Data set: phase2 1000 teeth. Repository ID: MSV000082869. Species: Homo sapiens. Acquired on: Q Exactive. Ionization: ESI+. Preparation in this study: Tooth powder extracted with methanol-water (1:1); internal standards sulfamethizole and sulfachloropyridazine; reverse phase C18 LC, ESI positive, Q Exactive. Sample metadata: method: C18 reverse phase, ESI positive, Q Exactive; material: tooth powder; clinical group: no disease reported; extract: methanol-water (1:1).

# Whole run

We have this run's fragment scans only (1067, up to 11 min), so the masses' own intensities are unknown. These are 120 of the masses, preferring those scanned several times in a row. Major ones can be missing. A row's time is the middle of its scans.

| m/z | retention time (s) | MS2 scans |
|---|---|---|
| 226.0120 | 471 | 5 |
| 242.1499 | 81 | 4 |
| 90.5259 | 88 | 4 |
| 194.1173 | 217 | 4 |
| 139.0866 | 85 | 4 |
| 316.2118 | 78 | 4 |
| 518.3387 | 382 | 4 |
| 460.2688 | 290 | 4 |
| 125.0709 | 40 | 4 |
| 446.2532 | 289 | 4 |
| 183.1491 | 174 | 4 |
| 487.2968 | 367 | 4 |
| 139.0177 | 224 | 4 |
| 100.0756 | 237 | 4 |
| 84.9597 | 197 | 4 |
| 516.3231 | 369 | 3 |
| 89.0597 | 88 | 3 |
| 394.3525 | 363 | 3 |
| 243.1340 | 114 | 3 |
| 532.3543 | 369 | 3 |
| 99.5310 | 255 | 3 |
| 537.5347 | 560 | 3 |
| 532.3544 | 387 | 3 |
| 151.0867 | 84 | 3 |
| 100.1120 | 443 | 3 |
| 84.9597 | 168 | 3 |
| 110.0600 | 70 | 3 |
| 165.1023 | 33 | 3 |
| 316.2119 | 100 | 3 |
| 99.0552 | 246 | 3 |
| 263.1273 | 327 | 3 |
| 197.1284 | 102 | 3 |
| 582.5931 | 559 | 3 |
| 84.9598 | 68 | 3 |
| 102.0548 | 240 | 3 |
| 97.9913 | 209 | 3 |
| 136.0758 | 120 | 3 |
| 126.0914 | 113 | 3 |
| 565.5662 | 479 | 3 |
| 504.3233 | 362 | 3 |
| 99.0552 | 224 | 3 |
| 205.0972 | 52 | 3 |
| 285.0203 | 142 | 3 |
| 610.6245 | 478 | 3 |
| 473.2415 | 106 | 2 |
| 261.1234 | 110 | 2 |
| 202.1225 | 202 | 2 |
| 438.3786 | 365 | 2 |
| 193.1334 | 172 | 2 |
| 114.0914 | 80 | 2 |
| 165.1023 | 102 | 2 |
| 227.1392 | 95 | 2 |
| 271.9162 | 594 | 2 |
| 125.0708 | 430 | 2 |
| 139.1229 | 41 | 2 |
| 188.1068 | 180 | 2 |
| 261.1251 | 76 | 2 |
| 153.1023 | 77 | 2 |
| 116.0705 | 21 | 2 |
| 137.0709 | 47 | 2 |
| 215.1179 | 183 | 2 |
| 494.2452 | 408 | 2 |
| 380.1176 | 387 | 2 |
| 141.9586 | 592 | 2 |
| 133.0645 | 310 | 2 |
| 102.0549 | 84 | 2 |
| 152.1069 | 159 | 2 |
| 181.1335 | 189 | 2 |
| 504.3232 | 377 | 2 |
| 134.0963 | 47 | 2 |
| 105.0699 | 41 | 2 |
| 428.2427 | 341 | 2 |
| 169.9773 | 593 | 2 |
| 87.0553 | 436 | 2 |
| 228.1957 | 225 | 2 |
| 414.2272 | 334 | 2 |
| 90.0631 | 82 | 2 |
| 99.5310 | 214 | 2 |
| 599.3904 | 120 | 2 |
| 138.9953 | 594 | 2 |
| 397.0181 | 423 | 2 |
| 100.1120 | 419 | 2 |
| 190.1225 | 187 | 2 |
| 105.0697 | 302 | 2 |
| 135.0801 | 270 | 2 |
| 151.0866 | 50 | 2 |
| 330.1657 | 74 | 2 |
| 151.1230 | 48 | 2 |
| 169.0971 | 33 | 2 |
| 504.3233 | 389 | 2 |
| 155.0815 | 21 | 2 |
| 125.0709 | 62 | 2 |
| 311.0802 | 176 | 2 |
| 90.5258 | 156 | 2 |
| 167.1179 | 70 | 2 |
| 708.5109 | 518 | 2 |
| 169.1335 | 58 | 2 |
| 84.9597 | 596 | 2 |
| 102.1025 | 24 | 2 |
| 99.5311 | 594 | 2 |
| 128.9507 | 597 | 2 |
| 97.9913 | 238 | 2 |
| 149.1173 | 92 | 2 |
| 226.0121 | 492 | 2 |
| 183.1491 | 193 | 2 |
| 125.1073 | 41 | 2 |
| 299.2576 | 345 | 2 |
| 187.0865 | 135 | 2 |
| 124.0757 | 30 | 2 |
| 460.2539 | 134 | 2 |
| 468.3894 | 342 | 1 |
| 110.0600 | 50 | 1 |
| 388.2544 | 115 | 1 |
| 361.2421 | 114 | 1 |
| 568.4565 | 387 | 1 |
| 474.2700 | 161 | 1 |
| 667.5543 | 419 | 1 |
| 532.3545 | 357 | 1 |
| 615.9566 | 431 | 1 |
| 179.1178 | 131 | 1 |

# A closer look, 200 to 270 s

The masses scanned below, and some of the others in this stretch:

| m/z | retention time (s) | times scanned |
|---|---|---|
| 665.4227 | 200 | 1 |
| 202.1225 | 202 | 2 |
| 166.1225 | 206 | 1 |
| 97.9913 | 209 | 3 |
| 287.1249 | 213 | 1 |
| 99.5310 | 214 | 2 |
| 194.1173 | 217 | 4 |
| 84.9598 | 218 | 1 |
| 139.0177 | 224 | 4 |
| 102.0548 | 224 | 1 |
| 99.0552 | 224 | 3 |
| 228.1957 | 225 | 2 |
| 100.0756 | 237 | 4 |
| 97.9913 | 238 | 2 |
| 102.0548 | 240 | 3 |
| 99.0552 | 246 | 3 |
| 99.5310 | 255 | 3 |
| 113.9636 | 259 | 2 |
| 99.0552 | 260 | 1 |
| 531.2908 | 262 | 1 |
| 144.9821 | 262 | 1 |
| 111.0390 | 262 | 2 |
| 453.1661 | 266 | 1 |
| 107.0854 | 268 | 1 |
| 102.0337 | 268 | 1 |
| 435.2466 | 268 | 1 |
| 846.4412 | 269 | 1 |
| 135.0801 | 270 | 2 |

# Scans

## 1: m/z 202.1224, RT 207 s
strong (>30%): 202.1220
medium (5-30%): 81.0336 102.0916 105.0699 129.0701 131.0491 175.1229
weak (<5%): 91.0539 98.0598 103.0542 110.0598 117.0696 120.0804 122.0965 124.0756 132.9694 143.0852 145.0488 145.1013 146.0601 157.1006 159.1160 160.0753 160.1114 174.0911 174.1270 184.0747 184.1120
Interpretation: Ion formula C13H16NO+; adduct and structure open.
Peak assignments:
81.0336 = C5H5O+
91.0539 = C7H7+
98.0598 = C5H8NO+
102.0916 = C5H12NO+
103.0542 = C8H7+ (loss of C5H9NO)
105.0699 = C8H9+ (loss of C5H7NO)
110.0598 = C6H8NO+ (loss of C7H8)
117.0696 = C9H9+ (loss of C4H7NO)
120.0804 = C8H10N+ (loss of C5H6O)
122.0965 = C8H12N+ (loss of C5H4O)
124.0756 = C7H10NO+ (loss of C6H6)
129.0701 = C10H9+ (loss of C3H7NO)
131.0491 = C9H7O+ (loss of C4H9N)
143.0852 = C11H11+ (loss of C2H5NO)
145.1013 = C11H13+ (loss of C2H3NO)
146.0601 = C9H8NO+ (loss of C4H8)
157.1006 = C12H13+ (loss of CH3NO)
159.1160 = C12H15+ (loss of HNCO)
160.0753 = C10H10NO+ (loss of C3H6)
160.1114 = C11H14N+ (loss of C2H2O)
174.0911 = C11H12NO+ (loss of C2H4)
174.1270 = C12H16N+ (loss of CO)
184.1120 = C13H14N+ (loss of H2O)
202.1220 = precursor

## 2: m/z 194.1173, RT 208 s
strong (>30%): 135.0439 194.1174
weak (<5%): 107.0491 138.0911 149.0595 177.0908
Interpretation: Ion formula C11H16NO2+; adduct and structure open.
Peak assignments:
107.0491 = C7H7O+ (loss of C4H9NO)
135.0439 = C8H7O2+ (loss of C3H9N)
177.0908 = C11H13O2+ (loss of NH3)
194.1174 = precursor

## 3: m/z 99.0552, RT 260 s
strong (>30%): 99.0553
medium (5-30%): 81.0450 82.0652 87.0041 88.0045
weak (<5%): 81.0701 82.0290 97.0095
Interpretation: Ion C4H7N2O+, likely [M+H]+ of C4H6N2O; structure open.

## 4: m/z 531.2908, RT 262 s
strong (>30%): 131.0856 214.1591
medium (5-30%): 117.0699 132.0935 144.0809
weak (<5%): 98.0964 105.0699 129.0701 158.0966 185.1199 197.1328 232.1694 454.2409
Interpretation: Formula candidates: C25H43N2O10+, score 0.56. Under C25H43N2O10+: fragment formulas: 232.1694 C15H22NO+, 214.1591 C15H20N+, 197.1328 C15H17+, 144.0809 C10H10N+, 131.0856 C10H11+, 117.0699 C9H9+. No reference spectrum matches.

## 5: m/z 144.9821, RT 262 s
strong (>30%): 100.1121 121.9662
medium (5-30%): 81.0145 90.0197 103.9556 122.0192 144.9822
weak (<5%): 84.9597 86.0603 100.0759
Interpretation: Reads as inorganic or metal-containing ion. A better scan would help confirm this.

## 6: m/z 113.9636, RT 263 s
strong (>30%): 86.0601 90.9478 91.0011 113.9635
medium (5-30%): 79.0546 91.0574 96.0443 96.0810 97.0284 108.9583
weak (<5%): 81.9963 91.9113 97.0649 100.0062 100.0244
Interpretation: Formula: undetermined. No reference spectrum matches.

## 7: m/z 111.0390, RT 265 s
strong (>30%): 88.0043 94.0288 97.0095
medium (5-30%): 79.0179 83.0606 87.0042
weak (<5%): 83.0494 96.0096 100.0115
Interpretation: Formula: undetermined. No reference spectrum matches.

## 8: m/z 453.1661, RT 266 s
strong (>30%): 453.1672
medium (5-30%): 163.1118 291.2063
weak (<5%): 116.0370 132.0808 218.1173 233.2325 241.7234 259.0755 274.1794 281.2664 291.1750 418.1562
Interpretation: Tentative composition C24H30KO6+. A better scan would help confirm this.

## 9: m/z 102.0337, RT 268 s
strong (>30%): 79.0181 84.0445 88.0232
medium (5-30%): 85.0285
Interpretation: Formula: undetermined. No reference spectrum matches.

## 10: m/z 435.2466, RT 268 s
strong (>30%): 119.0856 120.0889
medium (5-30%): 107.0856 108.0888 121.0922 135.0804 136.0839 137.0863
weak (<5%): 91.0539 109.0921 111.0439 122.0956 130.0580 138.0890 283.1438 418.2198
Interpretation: By mass alone: 135.0804 C9H11O+, 119.0856 C9H11+, 107.0856 C8H11+. Formula: undetermined. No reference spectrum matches.

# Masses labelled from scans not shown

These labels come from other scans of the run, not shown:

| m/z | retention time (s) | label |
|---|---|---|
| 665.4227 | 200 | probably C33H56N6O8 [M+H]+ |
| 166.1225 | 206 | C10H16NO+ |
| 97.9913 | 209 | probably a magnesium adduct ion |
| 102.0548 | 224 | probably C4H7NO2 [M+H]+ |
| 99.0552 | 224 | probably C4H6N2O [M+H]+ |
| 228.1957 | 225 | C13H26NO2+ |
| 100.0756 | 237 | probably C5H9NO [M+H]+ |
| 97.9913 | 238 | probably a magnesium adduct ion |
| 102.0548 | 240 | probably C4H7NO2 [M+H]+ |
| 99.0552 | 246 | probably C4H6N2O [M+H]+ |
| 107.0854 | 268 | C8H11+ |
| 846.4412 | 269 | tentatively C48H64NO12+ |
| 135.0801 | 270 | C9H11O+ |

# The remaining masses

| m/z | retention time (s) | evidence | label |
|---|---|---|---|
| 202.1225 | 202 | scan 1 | C13H16NO+ |
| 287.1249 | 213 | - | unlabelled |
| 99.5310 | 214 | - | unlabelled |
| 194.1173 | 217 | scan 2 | C11H16NO2+ |
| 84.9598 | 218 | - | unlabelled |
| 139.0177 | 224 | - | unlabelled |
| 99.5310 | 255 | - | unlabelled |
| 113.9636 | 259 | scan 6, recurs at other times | unlabelled (perhaps background, or a peak's tail) |
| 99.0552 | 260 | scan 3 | probably C4H6N2O [M+H]+ |
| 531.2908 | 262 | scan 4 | unlabelled |
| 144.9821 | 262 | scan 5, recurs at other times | probably an inorganic or metal-containing ion (perhaps background, or a peak's tail) |
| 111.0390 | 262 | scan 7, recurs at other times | unlabelled (perhaps background, or a peak's tail) |
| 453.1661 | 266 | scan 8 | tentatively C24H30KO6+ |
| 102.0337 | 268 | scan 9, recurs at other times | unlabelled (perhaps background, or a peak's tail) |
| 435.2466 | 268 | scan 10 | unlabelled |